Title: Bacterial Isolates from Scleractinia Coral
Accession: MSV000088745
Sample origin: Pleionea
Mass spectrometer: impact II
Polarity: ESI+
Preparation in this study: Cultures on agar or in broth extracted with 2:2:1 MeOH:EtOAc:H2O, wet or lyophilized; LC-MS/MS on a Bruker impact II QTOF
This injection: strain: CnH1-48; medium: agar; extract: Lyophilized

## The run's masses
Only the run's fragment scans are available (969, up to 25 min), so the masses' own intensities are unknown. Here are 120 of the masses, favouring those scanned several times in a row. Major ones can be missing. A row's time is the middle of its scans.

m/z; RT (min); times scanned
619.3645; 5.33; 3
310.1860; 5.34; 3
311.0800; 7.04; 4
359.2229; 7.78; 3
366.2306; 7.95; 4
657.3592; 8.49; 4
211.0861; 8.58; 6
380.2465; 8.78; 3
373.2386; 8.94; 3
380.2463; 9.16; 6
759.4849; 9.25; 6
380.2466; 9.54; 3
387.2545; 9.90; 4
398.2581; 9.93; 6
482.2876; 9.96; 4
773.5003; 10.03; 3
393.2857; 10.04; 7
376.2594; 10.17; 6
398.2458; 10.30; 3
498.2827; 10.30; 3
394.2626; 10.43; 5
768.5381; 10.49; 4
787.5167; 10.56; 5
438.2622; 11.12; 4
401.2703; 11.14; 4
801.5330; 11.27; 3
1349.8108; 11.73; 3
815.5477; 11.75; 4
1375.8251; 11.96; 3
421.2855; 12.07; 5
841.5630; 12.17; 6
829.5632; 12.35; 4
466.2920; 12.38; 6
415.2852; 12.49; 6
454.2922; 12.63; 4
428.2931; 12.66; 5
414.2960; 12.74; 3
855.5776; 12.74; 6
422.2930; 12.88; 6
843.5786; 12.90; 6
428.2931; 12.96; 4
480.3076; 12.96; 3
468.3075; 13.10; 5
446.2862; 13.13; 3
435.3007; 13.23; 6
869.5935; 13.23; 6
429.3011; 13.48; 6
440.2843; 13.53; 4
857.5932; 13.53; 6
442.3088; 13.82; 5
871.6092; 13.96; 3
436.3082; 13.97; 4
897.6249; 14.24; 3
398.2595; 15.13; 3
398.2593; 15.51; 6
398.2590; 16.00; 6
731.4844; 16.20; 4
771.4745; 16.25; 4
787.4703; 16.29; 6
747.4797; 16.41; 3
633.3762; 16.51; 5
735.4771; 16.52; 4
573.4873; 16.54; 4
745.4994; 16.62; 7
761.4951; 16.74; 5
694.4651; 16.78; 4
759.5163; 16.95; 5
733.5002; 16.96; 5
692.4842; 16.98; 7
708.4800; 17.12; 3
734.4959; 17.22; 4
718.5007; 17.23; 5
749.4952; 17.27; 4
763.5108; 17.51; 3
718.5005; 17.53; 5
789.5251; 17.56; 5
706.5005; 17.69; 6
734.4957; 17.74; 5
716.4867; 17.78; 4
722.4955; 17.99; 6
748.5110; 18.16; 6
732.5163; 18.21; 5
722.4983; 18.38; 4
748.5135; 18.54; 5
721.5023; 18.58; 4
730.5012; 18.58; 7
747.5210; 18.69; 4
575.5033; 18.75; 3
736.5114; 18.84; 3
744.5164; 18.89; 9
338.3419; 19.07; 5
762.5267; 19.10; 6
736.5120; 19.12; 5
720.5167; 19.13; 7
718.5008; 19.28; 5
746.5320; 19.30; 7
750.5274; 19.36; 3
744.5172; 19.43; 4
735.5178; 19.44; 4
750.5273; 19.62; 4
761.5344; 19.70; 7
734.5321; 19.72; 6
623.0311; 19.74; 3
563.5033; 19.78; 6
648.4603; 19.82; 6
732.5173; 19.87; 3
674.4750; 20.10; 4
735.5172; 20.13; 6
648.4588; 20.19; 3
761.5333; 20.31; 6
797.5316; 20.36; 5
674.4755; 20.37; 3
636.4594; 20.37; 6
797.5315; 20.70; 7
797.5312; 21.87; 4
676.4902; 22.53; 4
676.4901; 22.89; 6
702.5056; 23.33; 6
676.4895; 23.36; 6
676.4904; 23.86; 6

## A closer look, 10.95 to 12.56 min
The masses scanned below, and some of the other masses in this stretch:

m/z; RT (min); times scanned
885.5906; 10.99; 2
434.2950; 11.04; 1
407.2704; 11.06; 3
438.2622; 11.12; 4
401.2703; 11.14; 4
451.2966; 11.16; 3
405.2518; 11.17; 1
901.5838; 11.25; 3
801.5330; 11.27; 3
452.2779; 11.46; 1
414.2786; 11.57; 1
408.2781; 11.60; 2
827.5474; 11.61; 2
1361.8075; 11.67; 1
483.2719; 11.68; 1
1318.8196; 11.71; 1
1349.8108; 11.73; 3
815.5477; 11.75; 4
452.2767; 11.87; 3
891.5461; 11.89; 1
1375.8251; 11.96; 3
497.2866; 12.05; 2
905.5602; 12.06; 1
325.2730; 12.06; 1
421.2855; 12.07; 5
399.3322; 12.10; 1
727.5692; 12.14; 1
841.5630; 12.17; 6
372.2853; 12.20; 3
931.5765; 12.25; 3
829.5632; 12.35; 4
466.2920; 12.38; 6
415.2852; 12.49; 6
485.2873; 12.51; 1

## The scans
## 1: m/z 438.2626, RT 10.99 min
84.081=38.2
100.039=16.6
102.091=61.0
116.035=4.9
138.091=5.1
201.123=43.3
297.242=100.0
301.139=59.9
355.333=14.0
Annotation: lysophosphatidylethanolamine; LPE 15:1; C20H40NO7P; [M+H]+.
Peak formulas, by exact mass: 84.081 C5H10N+ | 100.039 C4H6NO2+ | 102.091 C5H12NO+ | 116.035 C4H6NO3+ | 138.091 C8H12NO+ | 297.242 C18H33O3+ | 301.139 C11H26O7P+

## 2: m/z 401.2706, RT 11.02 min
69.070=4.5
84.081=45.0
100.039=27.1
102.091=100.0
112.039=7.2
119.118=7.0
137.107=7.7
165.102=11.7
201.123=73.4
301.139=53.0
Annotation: Fragments with one fitting formula: 137.107 C8H13N2+, 119.118 C5H15N2O+, 112.039 C5H6NO2+, 100.039 C4H6NO2+, 84.081 C5H10N+. Commonly read as 84.081 (lysine or pipecolate immonium), though other structures fit.

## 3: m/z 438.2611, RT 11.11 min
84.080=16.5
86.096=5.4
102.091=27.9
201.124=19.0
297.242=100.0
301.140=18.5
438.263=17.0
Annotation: LPE 15:1, C20H40NO7P, [M+H]+; lysophosphatidylethanolamine by its class-specific fragments.
Peak formulas, by exact mass: 84.080 C5H10N+ | 102.091 C5H12NO+ | 297.242 C18H33O3+ | 301.140 C11H26O7P+ | 438.263 precursor

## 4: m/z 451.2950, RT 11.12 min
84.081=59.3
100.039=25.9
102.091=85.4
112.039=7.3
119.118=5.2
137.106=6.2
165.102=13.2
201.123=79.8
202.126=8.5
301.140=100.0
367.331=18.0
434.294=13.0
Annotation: Fragments with one fitting formula: 119.118 C5H15N2O+, 112.039 C5H6NO2+, 100.039 C4H6NO2+, 84.081 C5H10N+. Commonly read as 84.081 (lysine or pipecolate immonium), though other structures fit.

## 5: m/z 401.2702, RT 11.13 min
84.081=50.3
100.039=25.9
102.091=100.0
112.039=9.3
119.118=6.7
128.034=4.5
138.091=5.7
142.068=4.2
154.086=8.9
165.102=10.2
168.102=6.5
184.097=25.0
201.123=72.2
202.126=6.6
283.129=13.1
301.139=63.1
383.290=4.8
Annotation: Fragments with one fitting formula: 119.118 C5H15N2O+, 112.039 C5H6NO2+, 100.039 C4H6NO2+, 84.081 C5H10N+. Commonly read as 84.081 (lysine or pipecolate immonium), though other structures fit.

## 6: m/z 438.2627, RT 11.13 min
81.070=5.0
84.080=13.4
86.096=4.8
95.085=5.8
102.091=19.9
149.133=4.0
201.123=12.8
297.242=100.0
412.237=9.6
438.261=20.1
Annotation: Lipid: LPE 15:1 (C20H40NO7P, [M+H]+).
Peak formulas, by exact mass: 81.070 C6H9+ | 84.080 C5H10N+ | 95.085 C7H11+ | 102.091 C5H12NO+ | 149.133 C11H17+ | 297.242 C18H33O3+ | 438.261 precursor

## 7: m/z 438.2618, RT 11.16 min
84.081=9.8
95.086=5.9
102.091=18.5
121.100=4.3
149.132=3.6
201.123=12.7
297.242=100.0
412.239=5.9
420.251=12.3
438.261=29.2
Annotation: Fragments are those of a lysophosphatidylethanolamine. Mass fits LPE 15:1, C20H40NO7P, as [M+H]+.
Peak formulas, by exact mass: 84.081 C5H10N+ | 95.086 C7H11+ | 102.091 C5H12NO+ | 121.100 C9H13+ | 297.242 C18H33O3+ | 420.251 C20H39NO6P+ | 438.261 precursor

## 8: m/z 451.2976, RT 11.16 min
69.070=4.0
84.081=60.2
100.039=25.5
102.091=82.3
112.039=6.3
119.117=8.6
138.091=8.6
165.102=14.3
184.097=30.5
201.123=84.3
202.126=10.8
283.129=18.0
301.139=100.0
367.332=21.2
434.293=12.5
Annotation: Fragments with one fitting formula: 119.117 C5H15N2O+, 112.039 C5H6NO2+, 100.039 C4H6NO2+, 84.081 C5H10N+. Commonly read as 84.081 (lysine or pipecolate immonium), though other structures fit.

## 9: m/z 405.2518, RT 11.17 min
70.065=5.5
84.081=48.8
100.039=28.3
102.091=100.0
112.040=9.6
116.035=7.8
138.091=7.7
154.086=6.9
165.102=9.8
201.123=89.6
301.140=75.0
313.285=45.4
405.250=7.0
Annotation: Fragments with one fitting formula: 116.035 C4H6NO3+, 112.040 C5H6NO2+, 100.039 C4H6NO2+, 84.081 C5H10N+, 70.065 C4H8N+. Commonly read as 84.081 (lysine or pipecolate immonium), though other structures fit.

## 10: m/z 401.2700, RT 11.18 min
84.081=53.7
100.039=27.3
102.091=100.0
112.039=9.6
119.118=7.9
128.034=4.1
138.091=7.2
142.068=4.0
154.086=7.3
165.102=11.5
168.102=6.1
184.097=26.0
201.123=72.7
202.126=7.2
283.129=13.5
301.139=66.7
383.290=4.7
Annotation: Fragments with one fitting formula: 119.118 C5H15N2O+, 112.039 C5H6NO2+, 100.039 C4H6NO2+, 84.081 C5H10N+. Commonly read as 84.081 (lysine or pipecolate immonium), though other structures fit.

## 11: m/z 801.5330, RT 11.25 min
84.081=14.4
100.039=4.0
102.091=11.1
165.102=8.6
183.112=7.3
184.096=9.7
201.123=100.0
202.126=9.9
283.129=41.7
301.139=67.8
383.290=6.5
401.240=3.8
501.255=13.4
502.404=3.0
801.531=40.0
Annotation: Ion formula probably C39H73N6O11+. Confidence 0.53.
Peak formulas, by exact mass: 84.081 C5H10N+ | 102.091 C5H12NO+ | 165.102 C9H13N2O+ | 183.112 C9H15N2O2+ | 184.096 C9H14NO3+ | 201.123 C9H17N2O3+ | 501.255 C22H37N4O9+ | 801.531 precursor

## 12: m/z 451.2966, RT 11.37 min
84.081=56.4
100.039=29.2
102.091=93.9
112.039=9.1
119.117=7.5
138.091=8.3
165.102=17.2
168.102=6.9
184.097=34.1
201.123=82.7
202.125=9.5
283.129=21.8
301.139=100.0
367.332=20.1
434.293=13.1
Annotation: Fragments with one fitting formula: 119.117 C5H15N2O+, 112.039 C5H6NO2+, 100.039 C4H6NO2+, 84.081 C5H10N+. Commonly read as 84.081 (lysine or pipecolate immonium), though other structures fit.

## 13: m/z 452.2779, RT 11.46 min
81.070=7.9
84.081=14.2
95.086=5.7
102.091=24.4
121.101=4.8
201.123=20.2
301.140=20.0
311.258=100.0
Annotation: [M+H]+ of LPE 16:1, C21H42NO7P (rule-based lipid annotation).
Peak formulas, by exact mass: 81.070 C6H9+ | 84.081 C5H10N+ | 95.086 C7H11+ | 102.091 C5H12NO+ | 121.101 C9H13+ | 301.140 C11H26O7P+ | 311.258 C19H35O3+

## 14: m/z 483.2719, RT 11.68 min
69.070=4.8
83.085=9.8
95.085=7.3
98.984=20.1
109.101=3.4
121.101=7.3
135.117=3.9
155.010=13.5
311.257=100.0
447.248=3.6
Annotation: C22H44O9P+; most likely C22H43O9P as [M+H]+. No structure assigned. Confidence 0.97. Likely class: Glycerophospholipids.
Peak formulas, by exact mass: 69.070 C5H9+ | 83.085 C6H11+ | 95.085 C7H11+ | 98.984 H4O4P+ | 121.101 C9H13+ | 155.010 C3H8O5P+ | 311.257 C19H35O3+

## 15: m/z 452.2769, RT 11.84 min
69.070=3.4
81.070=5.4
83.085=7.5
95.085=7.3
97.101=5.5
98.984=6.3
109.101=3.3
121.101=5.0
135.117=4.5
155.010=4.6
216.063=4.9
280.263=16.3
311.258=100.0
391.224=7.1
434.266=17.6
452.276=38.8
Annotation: Level 3: LPE 16:1 | C21H42NO7P | [M+H]+.
Peak formulas, by exact mass: 81.070 C6H9+ | 83.085 C6H11+ | 95.085 C7H11+ | 97.101 C7H13+ | 98.984 H4O4P+ | 121.101 C9H13+ | 135.117 C10H15+ | 155.010 C3H8O5P+ | 216.063 C5H15NO6P+ | 280.263 C18H34NO+ | 311.258 C19H35O3+ | 391.224 C19H36O6P+ | 434.266 C21H41NO6P+ | 452.276 precursor

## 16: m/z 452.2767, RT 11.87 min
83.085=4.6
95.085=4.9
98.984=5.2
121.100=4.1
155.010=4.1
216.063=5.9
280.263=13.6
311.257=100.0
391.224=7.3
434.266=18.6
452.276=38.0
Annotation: Level 3: LPE 16:1 | C21H42NO7P | [M+H]+.
Peak formulas, by exact mass: 83.085 C6H11+ | 95.085 C7H11+ | 98.984 H4O4P+ | 121.100 C9H13+ | 155.010 C3H8O5P+ | 216.063 C5H15NO6P+ | 280.263 C18H34NO+ | 311.257 C19H35O3+ | 391.224 C19H36O6P+ | 434.266 C21H41NO6P+ | 452.276 precursor

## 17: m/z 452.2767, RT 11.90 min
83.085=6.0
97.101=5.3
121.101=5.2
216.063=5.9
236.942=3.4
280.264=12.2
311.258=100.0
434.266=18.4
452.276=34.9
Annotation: Level 3: LPE 16:1 | C21H42NO7P | [M+H]+.
Peak formulas, by exact mass: 83.085 C6H11+ | 97.101 C7H13+ | 121.101 C9H13+ | 216.063 C5H15NO6P+ | 280.264 C18H34NO+ | 311.258 C19H35O3+ | 434.266 C21H41NO6P+ | 452.276 precursor

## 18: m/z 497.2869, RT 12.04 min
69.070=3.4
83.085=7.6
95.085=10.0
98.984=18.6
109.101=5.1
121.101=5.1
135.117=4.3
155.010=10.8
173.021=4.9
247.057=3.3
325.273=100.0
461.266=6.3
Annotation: C23H46O9P+; most likely C23H45O9P as [M+H]+. No structure assigned. Confidence 0.98. Likely class: Glycerophospholipids.
Peak formulas, by exact mass: 83.085 C6H11+ | 95.085 C7H11+ | 98.984 H4O4P+ | 109.101 C8H13+ | 121.101 C9H13+ | 135.117 C10H15+ | 155.010 C3H8O5P+ | 173.021 C3H10O6P+ | 325.273 C20H37O3+ | 461.266 C23H42O7P+

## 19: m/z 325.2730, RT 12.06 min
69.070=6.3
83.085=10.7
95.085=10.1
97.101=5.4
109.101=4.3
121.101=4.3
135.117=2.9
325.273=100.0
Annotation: The ion is C20H37O3+. Confidence 1.00.
Peak formulas, by exact mass: 69.070 C5H9+ | 83.085 C6H11+ | 95.085 C7H11+ | 97.101 C7H13+ | 109.101 C8H13+ | 121.101 C9H13+ | 135.117 C10H15+ | 325.273 precursor

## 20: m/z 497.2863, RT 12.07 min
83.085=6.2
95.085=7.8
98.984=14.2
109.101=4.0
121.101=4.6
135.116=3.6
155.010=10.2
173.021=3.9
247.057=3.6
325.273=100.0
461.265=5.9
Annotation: C23H46O9P+; most likely C23H45O9P as [M+H]+. No structure assigned. Confidence 0.98. Likely class: Glycerophospholipids.
Peak formulas, by exact mass: 83.085 C6H11+ | 95.085 C7H11+ | 98.984 H4O4P+ | 109.101 C8H13+ | 121.101 C9H13+ | 155.010 C3H8O5P+ | 325.273 C20H37O3+ | 461.265 C23H42O7P+

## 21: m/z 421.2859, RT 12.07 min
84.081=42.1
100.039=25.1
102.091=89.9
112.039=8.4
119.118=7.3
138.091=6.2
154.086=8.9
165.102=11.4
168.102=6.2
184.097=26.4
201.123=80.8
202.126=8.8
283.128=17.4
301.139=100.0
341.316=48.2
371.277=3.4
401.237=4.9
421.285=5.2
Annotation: Fragments with one fitting formula: 119.118 C5H15N2O+, 112.039 C5H6NO2+, 100.039 C4H6NO2+, 84.081 C5H10N+. Commonly read as 84.081 (lysine or pipecolate immonium), though other structures fit.

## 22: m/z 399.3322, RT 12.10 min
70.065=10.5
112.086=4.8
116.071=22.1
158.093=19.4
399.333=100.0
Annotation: C21H43N4O3+; most likely C21H42N4O3 as [M+H]+. No structure assigned. Confidence 0.96. Likely class: Carboxylic acids and derivatives.
Peak formulas, by exact mass: 70.065 C4H8N+ | 112.086 C5H10N3+ | 116.071 C5H10NO2+ | 158.093 C6H12N3O2+ | 399.333 precursor

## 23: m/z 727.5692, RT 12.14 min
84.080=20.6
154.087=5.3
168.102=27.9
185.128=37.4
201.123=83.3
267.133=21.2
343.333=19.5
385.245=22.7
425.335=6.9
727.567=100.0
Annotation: Fragments with one fitting formula: 154.087 C8H12NO2+, 84.080 C5H10N+. Commonly read as 84.080 (lysine or pipecolate immonium), though other structures fit.

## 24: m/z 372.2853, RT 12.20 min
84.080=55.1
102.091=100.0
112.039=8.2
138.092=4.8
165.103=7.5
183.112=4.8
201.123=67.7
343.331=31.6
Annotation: C19H38N3O4+; most likely C19H37N3O4 as [M+H]+. No structure assigned. Confidence 0.71.
Peak formulas, by exact mass: 84.080 C5H10N+ | 102.091 C5H12NO+ | 112.039 C5H6NO2+ | 138.092 C8H12NO+ | 183.112 C9H15N2O2+ | 201.123 C9H17N2O3+

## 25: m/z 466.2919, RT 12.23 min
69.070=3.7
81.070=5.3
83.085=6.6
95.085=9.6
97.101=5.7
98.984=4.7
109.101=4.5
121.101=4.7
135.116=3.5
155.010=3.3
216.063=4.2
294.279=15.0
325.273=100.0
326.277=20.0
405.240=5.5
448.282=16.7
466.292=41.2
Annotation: lysophosphatidylethanolamine; LPE 17:1; C22H44NO7P; [M+H]+.
Peak formulas, by exact mass: 81.070 C6H9+ | 83.085 C6H11+ | 95.085 C7H11+ | 97.101 C7H13+ | 98.984 H4O4P+ | 109.101 C8H13+ | 121.101 C9H13+ | 216.063 C5H15NO6P+ | 294.279 C19H36NO+ | 325.273 C20H37O3+ | 405.240 C20H38O6P+ | 448.282 C22H43NO6P+ | 466.292 precursor

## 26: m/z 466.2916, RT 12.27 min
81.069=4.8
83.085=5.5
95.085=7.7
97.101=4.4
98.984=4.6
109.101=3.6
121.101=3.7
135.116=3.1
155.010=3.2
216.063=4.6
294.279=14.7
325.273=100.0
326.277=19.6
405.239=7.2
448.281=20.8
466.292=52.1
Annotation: lysophosphatidylethanolamine; LPE 17:1; C22H44NO7P; [M+H]+.
Peak formulas, by exact mass: 81.069 C6H9+ | 83.085 C6H11+ | 95.085 C7H11+ | 97.101 C7H13+ | 98.984 H4O4P+ | 216.063 C5H15NO6P+ | 294.279 C19H36NO+ | 325.273 C20H37O3+ | 405.239 C20H38O6P+ | 448.281 C22H43NO6P+ | 466.292 precursor

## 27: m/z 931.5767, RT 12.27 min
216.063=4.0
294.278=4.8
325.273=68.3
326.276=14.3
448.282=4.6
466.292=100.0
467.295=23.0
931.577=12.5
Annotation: Ion formula probably C44H89N2O14P2+. Confidence 0.81. Likely class: Glycerophospholipids.
Peak formulas, by exact mass: 294.278 C19H36NO+ | 325.273 C20H37O3+ | 931.577 precursor

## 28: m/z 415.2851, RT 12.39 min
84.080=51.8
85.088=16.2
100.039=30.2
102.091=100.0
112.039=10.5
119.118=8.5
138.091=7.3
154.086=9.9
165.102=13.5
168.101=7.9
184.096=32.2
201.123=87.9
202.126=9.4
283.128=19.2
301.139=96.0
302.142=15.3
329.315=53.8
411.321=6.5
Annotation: Fragments with one fitting formula: 119.118 C5H15N2O+, 112.039 C5H6NO2+, 100.039 C4H6NO2+, 84.080 C5H10N+. Commonly read as 84.080 (lysine or pipecolate immonium), though other structures fit.

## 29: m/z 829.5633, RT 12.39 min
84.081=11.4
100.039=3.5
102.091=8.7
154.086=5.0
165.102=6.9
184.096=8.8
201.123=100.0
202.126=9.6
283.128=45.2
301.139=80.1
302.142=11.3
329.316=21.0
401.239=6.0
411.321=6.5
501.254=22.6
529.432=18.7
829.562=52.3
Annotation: C41H77N6O11+; most likely C41H76N6O11 as [M+H]+. No structure assigned. Confidence 0.81.
Peak formulas, by exact mass: 84.081 C5H10N+ | 102.091 C5H12NO+ | 154.086 C8H12NO2+ | 165.102 C9H13N2O+ | 184.096 C9H14NO3+ | 201.123 C9H17N2O3+ | 329.316 C19H41N2O2+ | 529.432 C28H57N4O5+ | 829.562 precursor
Chance of each structure for C41H76N6O11 [M+H]+: CCCCCCCCCCCCCC(=O)NCCCCCN(O)C(=O)CCC(=O)NCCCCCN(O)C(=O)CCC(=O)NCCCCCN(O)C(=O)CCC(=O)O (in silico), p=0.14 | CC(C)CCCCCCCCCCC(=O)N(O)CCCCCNC(=O)CCC(=O)N(O)CCCCCNC(=O)CCC(=O)N(O)CCCCCNC(=O)CCC(=O)O (in silico), p=0.03 | something else, p=0.83

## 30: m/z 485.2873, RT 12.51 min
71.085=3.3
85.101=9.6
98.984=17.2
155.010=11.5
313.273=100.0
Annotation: A weak lead: LPG 16:0, C22H45O9P, [M+H]+. Confidence 0.51.
Peak formulas, by exact mass: 85.101 C6H13+ | 98.984 H4O4P+ | 155.010 C3H8O5P+ | 313.273 C19H37O3+

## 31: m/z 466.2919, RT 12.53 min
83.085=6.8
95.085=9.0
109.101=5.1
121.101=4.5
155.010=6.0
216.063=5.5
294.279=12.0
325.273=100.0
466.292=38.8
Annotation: LPE 17:1, C22H44NO7P, [M+H]+; lysophosphatidylethanolamine by its class-specific fragments.
Peak formulas, by exact mass: 83.085 C6H11+ | 95.085 C7H11+ | 109.101 C8H13+ | 121.101 C9H13+ | 155.010 C3H8O5P+ | 216.063 C5H15NO6P+ | 294.279 C19H36NO+ | 325.273 C20H37O3+ | 466.292 precursor

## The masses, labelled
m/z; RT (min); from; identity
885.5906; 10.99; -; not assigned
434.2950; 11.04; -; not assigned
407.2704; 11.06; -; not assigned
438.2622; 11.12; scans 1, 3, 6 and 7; LPE 15:1, C20H40NO7P [M+H]+
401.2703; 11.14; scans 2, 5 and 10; not assigned
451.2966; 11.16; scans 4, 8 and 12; not assigned
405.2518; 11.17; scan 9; not assigned
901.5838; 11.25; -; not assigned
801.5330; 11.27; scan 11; tentatively C39H73N6O11+
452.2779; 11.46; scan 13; LPE 16:1, C21H42NO7P [M+H]+
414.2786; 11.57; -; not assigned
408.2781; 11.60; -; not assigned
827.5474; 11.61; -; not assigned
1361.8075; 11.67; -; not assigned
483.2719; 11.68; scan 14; probably C22H43O9P [M+H]+
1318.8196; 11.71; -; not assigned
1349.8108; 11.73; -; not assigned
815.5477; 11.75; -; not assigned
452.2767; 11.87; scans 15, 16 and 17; LPE 16:1, C21H42NO7P [M+H]+
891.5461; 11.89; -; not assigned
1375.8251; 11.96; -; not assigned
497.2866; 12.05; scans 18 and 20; probably C23H45O9P [M+H]+
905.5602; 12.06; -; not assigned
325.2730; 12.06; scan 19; C20H37O3+
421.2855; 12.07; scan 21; not assigned
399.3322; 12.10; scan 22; probably C21H42N4O3 [M+H]+
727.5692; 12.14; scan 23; not assigned
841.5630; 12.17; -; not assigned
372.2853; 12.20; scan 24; probably C19H37N3O4 [M+H]+
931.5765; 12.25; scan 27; tentatively C44H89N2O14P2+
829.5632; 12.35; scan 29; probably C41H76N6O11 [M+H]+
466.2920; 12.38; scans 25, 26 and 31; LPE 17:1, C22H44NO7P [M+H]+
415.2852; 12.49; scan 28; not assigned
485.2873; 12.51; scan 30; tentatively LPG 16:0, C22H45O9P [M+H]+